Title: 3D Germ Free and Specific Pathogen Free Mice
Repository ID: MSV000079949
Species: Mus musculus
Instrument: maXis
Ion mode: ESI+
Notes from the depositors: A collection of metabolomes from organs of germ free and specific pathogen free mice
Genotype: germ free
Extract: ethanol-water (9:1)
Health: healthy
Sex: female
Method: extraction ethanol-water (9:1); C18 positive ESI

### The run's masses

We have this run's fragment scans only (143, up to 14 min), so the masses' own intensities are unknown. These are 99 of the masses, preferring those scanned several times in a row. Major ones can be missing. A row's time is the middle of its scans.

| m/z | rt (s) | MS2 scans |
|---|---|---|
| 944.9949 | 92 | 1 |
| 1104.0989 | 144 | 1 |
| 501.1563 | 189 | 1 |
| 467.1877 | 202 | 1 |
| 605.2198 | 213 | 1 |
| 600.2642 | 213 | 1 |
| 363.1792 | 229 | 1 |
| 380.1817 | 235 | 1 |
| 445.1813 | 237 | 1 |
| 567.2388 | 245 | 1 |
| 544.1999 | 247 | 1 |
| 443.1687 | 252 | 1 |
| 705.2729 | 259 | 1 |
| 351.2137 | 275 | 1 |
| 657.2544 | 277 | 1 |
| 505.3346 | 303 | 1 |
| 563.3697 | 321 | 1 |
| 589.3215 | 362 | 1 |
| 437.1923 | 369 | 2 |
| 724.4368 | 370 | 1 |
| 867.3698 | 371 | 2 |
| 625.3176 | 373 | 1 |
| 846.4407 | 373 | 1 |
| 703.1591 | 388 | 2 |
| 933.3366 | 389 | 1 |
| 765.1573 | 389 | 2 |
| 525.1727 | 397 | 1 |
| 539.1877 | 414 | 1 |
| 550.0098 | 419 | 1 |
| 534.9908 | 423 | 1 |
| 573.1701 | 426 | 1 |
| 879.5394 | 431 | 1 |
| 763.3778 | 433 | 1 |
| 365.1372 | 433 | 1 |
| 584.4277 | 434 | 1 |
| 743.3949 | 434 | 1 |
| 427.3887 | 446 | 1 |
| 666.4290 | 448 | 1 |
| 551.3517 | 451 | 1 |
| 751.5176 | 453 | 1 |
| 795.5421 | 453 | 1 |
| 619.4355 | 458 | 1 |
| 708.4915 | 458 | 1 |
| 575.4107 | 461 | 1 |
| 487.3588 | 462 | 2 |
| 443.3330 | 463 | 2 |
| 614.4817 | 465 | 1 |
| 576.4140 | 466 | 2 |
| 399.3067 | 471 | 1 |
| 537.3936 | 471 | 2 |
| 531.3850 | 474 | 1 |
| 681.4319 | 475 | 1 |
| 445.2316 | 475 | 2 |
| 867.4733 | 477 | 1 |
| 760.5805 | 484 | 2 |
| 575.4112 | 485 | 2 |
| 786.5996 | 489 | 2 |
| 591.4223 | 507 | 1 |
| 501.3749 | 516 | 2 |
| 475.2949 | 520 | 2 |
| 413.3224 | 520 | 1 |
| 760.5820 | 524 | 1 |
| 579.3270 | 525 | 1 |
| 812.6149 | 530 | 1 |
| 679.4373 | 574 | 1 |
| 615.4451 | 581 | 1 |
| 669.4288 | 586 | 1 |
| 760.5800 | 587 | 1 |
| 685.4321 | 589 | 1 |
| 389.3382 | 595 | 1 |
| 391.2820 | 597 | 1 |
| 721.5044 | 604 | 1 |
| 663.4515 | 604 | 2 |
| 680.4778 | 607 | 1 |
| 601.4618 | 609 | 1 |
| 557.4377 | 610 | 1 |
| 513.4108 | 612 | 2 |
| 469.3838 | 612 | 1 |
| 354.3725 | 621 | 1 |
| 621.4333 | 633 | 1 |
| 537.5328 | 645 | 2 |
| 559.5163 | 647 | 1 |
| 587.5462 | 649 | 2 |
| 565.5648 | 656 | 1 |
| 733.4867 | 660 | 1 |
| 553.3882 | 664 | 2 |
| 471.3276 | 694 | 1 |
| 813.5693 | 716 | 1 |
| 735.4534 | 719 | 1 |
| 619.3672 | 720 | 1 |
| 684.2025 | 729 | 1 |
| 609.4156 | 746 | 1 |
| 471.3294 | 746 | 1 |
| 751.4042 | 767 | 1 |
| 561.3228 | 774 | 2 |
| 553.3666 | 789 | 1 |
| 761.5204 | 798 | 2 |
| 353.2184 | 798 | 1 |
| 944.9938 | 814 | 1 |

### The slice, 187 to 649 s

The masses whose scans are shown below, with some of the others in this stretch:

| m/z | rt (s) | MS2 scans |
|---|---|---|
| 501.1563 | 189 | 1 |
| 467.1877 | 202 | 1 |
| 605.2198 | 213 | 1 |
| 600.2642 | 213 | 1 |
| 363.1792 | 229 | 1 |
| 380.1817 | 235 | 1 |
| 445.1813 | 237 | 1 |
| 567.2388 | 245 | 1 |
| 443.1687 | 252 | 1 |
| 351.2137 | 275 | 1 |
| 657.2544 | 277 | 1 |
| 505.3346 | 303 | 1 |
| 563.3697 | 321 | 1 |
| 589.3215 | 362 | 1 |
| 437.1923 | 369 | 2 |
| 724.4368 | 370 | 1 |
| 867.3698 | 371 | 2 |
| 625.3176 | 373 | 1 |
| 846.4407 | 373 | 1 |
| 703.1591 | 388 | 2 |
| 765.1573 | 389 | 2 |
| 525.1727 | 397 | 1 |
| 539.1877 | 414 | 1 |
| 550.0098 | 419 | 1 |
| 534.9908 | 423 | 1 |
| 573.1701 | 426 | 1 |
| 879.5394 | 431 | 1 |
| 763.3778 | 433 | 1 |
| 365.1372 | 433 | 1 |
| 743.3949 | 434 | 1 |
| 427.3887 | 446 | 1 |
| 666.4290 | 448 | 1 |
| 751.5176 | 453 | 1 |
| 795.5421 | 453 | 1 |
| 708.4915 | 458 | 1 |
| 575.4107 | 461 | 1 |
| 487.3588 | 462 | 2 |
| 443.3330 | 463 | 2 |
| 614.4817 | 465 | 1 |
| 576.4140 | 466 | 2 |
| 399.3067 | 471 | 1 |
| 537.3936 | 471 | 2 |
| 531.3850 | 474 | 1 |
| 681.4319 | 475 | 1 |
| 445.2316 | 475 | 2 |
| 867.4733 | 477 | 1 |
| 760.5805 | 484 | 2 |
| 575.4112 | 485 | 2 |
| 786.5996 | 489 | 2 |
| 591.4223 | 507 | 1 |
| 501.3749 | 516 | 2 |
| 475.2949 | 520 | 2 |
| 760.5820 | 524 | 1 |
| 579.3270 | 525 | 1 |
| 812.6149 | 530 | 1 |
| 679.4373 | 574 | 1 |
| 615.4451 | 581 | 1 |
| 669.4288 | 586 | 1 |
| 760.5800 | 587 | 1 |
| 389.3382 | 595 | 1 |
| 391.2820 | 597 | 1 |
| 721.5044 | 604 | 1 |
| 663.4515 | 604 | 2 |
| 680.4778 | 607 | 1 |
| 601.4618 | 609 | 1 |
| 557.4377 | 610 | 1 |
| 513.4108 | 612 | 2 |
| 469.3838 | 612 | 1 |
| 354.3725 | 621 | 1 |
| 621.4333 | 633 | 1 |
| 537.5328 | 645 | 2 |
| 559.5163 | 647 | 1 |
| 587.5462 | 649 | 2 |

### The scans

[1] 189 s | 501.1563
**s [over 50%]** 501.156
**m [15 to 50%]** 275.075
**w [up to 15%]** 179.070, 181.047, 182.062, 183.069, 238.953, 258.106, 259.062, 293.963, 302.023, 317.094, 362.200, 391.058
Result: Tentative composition C20H30NaO13+. Another ion of the same compound would help confirm this.

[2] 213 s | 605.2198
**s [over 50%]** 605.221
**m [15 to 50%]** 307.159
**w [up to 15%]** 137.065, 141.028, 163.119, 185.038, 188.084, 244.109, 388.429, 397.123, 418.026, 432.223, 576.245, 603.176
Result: Tentative composition C28H38NaO13+. Another ion of the same compound would help confirm this.

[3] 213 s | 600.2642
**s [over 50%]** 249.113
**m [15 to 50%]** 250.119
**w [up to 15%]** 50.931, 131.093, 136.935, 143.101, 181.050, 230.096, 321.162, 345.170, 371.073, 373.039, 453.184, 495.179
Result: Fragment formulas: 373.039 C14H13O12+, 345.170 C20H25O5+, 249.113 C14H17O4+, 230.096 C17H12N+, 181.050 C9H9O4+. Tentatively Lyoniresinol 9'-glucoside, COc1cc(C2c3c(cc(OC)c(O)c3OC)CC(CO)C2COC2OC(CO)C(O)C(O)C2O)cc(OC)c1O or a related isomer (C28H38O13, [M+NH4]+). Class: Lignan glycosides.

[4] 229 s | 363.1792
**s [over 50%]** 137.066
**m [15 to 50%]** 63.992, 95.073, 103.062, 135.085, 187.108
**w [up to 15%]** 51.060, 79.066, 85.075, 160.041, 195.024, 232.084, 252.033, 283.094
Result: Ion formula C20H27O6+; adduct and structure open. This scan alone may not settle the call. Some main peaks are unassigned, so the spectrum may be mixed.

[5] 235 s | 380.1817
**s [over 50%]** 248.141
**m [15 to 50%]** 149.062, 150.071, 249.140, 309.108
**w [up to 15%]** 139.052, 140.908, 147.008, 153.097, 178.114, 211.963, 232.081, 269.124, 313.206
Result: Precursor loses C5H8O4 to 248.141. Tentative composition C18H26N3O6+. This scan alone may not settle the call.

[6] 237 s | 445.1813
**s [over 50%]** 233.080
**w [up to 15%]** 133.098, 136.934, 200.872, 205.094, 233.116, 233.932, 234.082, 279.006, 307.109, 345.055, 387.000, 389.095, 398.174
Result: Tentative composition C22H30NaO8+.

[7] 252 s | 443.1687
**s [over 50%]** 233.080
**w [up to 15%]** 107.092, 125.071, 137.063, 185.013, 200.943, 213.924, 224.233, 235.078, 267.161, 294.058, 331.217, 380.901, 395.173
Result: Tentative composition C22H28NaO8+. This scan alone may not settle the call.

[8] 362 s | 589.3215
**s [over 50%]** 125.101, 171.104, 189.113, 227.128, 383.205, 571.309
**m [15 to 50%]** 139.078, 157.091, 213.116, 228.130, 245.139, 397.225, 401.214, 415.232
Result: Ion formula C29H49O12+; adduct and structure open. This scan alone may not settle the call. Some main peaks are unassigned, so the spectrum may be mixed.

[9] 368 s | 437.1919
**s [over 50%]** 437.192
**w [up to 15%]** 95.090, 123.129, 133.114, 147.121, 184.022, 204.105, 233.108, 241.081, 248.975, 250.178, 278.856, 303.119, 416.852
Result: Tentative composition C24H30NaO6+. This scan alone may not settle the call. Some main peaks are unassigned, so the spectrum may be mixed.

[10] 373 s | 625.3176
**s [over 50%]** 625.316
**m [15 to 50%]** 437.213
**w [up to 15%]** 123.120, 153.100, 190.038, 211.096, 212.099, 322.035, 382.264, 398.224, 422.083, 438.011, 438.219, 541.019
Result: Tentative composition C30H50NaO12+. Another ion of the same compound would help confirm this.

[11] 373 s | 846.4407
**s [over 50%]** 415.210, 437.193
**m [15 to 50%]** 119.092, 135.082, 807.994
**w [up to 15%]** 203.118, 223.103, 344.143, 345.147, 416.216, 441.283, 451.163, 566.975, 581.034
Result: Tentative composition C48H64NO12+. Another ion of the same compound would help confirm this.

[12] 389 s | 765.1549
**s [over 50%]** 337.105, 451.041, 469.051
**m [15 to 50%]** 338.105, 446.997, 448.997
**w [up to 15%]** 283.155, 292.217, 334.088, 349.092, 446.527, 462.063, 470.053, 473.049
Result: No annotation.

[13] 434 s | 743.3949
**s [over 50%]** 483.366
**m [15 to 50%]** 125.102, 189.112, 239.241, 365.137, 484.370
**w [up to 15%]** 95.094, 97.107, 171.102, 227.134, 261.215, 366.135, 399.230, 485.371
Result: Peaks explained: 483.366 C28H51O6+, 189.112 C9H17O4+, 171.102 C9H15O3+. Likely the lipid PI 25:1;O2 (C34H63O15P, [M+H]+).

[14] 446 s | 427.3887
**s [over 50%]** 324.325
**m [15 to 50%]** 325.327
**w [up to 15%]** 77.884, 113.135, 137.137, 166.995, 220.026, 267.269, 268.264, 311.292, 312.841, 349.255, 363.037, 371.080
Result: Peaks explained: 324.325 C21H42NO+, 268.264 C17H34NO+, 267.269 C18H35O+. C25H51N2O3+; most likely C25H50N2O3 as [M+H]+. No structure assigned.
Chance of each structure for C25H50N2O3 [M+H]+:
carboxymethyl-dimethyl-[3-(octadecanoylamino)propyl]azanium, CCCCCCCCCCCCCCCCCC(=O)NCCC[N+](C)(C)CC(=O)[O-] (38%)
CC(C)CCCCCCCCCCCCCCC(=O)NCCC[N+](C)(C)CC(=O)[O-] (7%)
other (55%)

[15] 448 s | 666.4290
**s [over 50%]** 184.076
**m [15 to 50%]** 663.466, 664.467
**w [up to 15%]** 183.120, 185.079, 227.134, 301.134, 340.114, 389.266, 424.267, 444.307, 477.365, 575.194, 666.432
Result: C33H65NO10P+; most likely C33H64NO10P as [M+H]+. No structure assigned. This scan alone may not settle the call.

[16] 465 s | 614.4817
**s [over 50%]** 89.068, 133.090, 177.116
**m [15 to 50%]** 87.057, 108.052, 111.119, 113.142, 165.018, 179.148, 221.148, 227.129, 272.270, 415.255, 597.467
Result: Fragments: 415.255 C18H39O10+, 227.129 C12H19O4+, 165.018 C8H5O4+. Tentative composition C31H68NO10+. Some main peaks are unassigned, so the spectrum may be mixed.

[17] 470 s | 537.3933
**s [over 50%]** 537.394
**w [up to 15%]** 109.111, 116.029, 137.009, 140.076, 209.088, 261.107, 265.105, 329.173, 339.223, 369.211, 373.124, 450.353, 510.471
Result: Tentative composition C35H53O4+. This scan alone may not settle the call.

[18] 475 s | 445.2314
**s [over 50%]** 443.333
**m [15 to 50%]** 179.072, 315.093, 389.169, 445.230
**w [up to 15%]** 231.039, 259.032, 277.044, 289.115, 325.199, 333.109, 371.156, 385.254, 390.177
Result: Precursor loses C4H8 to 389.169. Tentative composition C20H39NaO7P+. Another ion of the same compound would help confirm this.

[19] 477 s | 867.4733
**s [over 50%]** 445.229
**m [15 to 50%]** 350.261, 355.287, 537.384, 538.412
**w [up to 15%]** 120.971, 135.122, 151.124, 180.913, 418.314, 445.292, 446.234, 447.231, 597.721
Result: [2M+Na]+ of C20H39O7P; best candidate, uncertain: dibutyl 2-dibutoxyphosphorylbutanedioate, CCCCOC(=O)CC(C(=O)OCCCC)P(=O)(OCCCC)OCCCC. Another ion of the same compound would help confirm this.

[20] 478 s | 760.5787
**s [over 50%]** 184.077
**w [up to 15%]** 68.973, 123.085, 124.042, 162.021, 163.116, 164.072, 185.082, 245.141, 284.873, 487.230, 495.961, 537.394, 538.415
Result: A weak lead: PC 34:1, C42H82NO8P, [M+H]+. This scan alone may not settle the call.

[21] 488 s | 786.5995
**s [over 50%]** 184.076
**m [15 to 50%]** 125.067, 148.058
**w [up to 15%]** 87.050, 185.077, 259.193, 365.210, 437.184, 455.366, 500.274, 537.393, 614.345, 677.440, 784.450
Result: Assigned product ions: 537.393 C28H58O7P+, 455.366 C27H52O3P+, 184.076 C12H10NO+. Tentative composition C44H85NO8P+. Class: Glycerophospholipids.

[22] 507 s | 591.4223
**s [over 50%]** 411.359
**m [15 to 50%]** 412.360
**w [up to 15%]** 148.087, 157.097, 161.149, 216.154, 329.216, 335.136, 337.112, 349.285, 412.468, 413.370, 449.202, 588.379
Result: Precursor loses C6H12O6 to 411.359. Ion formula C35H59O7+; adduct and structure open. This scan alone may not settle the call.

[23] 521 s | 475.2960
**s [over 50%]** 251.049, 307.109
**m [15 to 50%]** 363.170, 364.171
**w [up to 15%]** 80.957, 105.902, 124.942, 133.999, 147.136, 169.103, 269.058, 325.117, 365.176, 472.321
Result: Peaks explained: 363.170 C20H28O4P+, 307.109 C16H20O4P+. Tentative composition C28H44O4P+. Class: Organic phosphoric acids and derivatives.
Chance of each structure for C28H43O4P [M+H]+:
CC(C)(C)CC(C)(C)c1ccc(OP(=O)(O)Oc2ccc(C(C)(C)CC(C)(C)C)cc2)cc1 (30%)
bis(4-tert-butylphenyl) 2-ethylhexyl phosphate, CCCCC(CC)COP(=O)(Oc1ccc(C(C)(C)C)cc1)Oc1ccc(C(C)(C)C)cc1 (7%)
bis(2,4-ditert-butylphenyl) hydrogen phosphate, CC(C)(C)c1ccc(OP(=O)(O)Oc2ccc(C(C)(C)C)cc2C(C)(C)C)c(C(C)(C)C)c1 (7%)
bis(4-octylphenyl) hydrogen phosphate, CCCCCCCCc1ccc(OP(=O)(O)Oc2ccc(CCCCCCCC)cc2)cc1 (5%)
other (51%)

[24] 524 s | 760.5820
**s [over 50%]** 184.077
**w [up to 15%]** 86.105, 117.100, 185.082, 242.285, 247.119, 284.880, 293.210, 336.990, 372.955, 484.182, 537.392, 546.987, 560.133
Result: Fragments: 537.392 C28H58O7P+, 242.285 C16H36N+. Ion formula C42H83NO8P+; adduct and structure open.

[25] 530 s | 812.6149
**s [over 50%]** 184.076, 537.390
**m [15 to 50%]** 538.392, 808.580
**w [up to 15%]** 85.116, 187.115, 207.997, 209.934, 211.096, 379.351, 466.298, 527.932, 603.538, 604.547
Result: Fragment formulas: 537.390 C28H58O7P+, 184.076 C12H10NO+. Likely the lipid PC 38:3 (C46H86NO8P, [M+H]+).

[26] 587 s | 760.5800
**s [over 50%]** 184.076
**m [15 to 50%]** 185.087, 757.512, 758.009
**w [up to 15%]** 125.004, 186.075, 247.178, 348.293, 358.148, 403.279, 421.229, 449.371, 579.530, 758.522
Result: A weak lead: PC 34:1, C42H82NO8P, [M+H]+.

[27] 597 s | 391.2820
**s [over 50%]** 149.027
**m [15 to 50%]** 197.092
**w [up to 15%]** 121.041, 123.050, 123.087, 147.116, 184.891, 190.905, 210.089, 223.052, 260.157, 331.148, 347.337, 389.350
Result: Ion formula C24H39O4+; adduct and structure open. This scan alone may not settle the call. Some main peaks are unassigned, so the spectrum may be mixed.

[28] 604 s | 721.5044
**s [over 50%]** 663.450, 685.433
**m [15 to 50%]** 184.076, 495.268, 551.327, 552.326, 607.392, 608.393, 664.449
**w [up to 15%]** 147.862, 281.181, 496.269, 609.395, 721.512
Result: Tentative composition C44H70N2O4P+. Another ion of the same compound would help confirm this.

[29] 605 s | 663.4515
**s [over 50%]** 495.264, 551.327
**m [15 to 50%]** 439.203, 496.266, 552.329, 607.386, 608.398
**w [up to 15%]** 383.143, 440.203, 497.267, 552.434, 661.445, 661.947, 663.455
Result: Fragment formulas: 551.327 C34H48O4P+, 495.264 C30H40O4P+. Likely Tris(2,4-di-tert-butylphenyl)phosphate, CC(C)(C)c1ccc(OP(=O)(Oc2ccc(C(C)(C)C)cc2C(C)(C)C)Oc2ccc(C(C)(C)C)cc2C(C)(C)C)c(C(C)(C)C)c1 (C42H63O4P, [M+H]+). Class: Organic phosphoric acids and derivatives.
Chance of each structure for C42H63O4P [M+H]+:
Tris(2,4-di-tert-butylphenyl)phosphate, CC(C)(C)c1ccc(OP(=O)(Oc2ccc(C(C)(C)C)cc2C(C)(C)C)Oc2ccc(C(C)(C)C)cc2C(C)(C)C)c(C(C)(C)C)c1 (81%)
other (19%)

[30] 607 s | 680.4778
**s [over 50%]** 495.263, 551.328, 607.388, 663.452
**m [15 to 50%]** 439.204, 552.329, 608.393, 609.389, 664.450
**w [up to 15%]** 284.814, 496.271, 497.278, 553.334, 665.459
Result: Appears at about the same time as scan 29, and together they fit one molecule, C42H63O4P, as [M+H]+ there and [M+NH4]+ here. So this ion is probably C42H67NO4P+.

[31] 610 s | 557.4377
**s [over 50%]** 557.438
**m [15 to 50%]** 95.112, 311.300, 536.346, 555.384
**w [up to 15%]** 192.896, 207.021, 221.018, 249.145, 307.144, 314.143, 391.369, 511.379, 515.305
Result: Tentative composition C30H62NaO7+. Another ion of the same compound would help confirm this. Some main peaks are unassigned, so the spectrum may be mixed.

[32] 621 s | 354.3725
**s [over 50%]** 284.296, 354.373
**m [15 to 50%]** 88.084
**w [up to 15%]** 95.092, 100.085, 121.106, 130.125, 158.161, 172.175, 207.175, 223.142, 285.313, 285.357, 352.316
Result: Tentative composition C23H48NO+.

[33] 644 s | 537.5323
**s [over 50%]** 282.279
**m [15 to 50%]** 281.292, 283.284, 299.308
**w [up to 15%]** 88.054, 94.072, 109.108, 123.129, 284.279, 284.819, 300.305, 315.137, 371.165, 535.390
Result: Tentative composition C34H69N2O2+. This scan alone may not settle the call.

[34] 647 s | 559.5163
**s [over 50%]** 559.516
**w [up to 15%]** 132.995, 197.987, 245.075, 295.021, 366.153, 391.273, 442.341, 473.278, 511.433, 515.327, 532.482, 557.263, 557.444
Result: Tentative composition C34H68N2NaO2+. Another ion of the same compound would help confirm this.

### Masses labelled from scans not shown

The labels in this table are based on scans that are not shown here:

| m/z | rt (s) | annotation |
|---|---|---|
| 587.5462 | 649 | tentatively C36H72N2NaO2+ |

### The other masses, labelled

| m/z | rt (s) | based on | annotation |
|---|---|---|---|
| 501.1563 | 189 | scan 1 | tentatively C20H30NaO13+ |
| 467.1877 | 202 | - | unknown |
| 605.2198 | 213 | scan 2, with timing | probably [M+Na]+ of the molecule that gives 600.2642 (tentatively Lyoniresinol 9'-glucoside or an isomer) |
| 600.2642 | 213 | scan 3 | tentatively Lyoniresinol 9'-glucoside or an isomer, C28H38O13 [M+NH4]+ |
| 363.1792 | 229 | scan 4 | probably C20H27O6+ (the spectrum may be mixed) |
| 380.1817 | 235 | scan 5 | tentatively C18H26N3O6+ |
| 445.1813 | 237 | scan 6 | tentatively C22H30NaO8+ |
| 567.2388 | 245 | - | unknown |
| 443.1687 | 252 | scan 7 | tentatively C22H28NaO8+ |
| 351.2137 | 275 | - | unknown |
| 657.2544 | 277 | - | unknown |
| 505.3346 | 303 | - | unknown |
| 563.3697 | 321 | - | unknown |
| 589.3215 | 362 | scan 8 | probably C29H49O12+ (the spectrum may be mixed) |
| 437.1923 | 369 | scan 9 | tentatively C24H30NaO6+ (the spectrum may be mixed) |
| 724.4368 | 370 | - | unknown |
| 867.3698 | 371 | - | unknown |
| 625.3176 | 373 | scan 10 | tentatively C30H50NaO12+ |
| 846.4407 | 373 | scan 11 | tentatively C48H64NO12+ |
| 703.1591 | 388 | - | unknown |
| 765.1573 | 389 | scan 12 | unknown |
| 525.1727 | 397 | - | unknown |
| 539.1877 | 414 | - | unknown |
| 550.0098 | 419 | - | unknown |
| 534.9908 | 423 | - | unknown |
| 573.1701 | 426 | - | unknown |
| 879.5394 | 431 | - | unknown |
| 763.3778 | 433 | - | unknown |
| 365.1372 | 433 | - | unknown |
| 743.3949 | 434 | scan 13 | likely PI 25:1;O2, C34H63O15P [M+H]+ |
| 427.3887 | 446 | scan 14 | probably C25H50N2O3 [M+H]+ |
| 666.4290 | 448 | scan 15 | probably C33H64NO10P [M+H]+ |
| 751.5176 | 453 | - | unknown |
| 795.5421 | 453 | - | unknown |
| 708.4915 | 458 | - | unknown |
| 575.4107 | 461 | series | likely a PEG-type polymer or detergent, one of a series 44.026 Da apart in neutral mass |
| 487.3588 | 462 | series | likely a PEG-type polymer or detergent, one of a series 44.026 Da apart in neutral mass |
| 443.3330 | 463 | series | likely a PEG-type polymer or detergent, one of a series 44.026 Da apart in neutral mass |
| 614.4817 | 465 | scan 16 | tentatively C31H68NO10+ (the spectrum may be mixed) |
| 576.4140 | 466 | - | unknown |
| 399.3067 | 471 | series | likely a PEG-type polymer or detergent, one of a series 44.026 Da apart in neutral mass |
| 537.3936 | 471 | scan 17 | tentatively C35H53O4+ |
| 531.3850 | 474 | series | likely a PEG-type polymer or detergent, one of a series 44.026 Da apart in neutral mass |
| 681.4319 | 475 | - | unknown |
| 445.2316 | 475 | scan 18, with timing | probably [M+Na]+ of the molecule that gives 867.4733 (tentatively dibutyl 2-dibutoxyphosphorylbutanedioate), usually a lab contaminant |
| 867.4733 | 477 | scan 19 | tentatively dibutyl 2-dibutoxyphosphorylbutanedioate, C20H39O7P [2M+Na]+, usually a lab contaminant |
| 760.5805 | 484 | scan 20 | tentatively PC 34:1, C42H82NO8P [M+H]+ |
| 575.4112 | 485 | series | likely a PEG-type polymer or detergent, one of a series 44.026 Da apart in neutral mass |
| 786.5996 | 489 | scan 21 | tentatively C44H85NO8P+ |
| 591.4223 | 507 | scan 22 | probably C35H59O7+ |
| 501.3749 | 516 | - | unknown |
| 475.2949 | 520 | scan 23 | tentatively C28H44O4P+ |
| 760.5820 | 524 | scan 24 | probably C42H83NO8P+ |
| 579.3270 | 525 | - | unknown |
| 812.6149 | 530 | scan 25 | likely PC 38:3, C46H86NO8P [M+H]+ |
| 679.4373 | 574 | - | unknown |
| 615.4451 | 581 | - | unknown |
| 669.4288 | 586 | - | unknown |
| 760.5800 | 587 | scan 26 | tentatively PC 34:1, C42H82NO8P [M+H]+ |
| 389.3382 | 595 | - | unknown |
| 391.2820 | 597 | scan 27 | probably C24H39O4+ (the spectrum may be mixed) |
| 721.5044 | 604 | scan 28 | tentatively C44H70N2O4P+ |
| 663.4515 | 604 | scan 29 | likely Tris(2,4-di-tert-butylphenyl)phosphate, C42H63O4P [M+H]+, usually a lab contaminant |
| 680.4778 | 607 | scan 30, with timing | probably [M+NH4]+ of the molecule that gives 663.4515 (likely Tris(2,4-di-tert-butylphenyl)phosphate), usually a lab contaminant |
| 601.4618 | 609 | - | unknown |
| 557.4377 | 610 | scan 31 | tentatively C30H62NaO7+ (the spectrum may be mixed) |
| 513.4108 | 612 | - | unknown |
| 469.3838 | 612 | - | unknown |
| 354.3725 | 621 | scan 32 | tentatively C23H48NO+ |
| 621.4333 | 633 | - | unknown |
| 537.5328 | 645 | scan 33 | tentatively C34H69N2O2+ |
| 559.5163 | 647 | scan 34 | tentatively C34H68N2NaO2+ |

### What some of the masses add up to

- At 213 s, 2 masses probably come from one molecule, tentatively Lyoniresinol 9'-glucoside or an isomer (C28H38O13): 600.2642 [M+NH4]+ and 605.2198 [M+Na]+.
- At 477 s, 2 masses probably come from one molecule, tentatively dibutyl 2-dibutoxyphosphorylbutanedioate (C20H39O7P), usually a lab contaminant: 867.4733 [2M+Na]+ and 445.2316 [M+Na]+.
- At 604 s, 2 masses probably come from one molecule, likely Tris(2,4-di-tert-butylphenyl)phosphate (C42H63O4P), usually a lab contaminant: 663.4515 [M+H]+ and 680.4778 [M+NH4]+.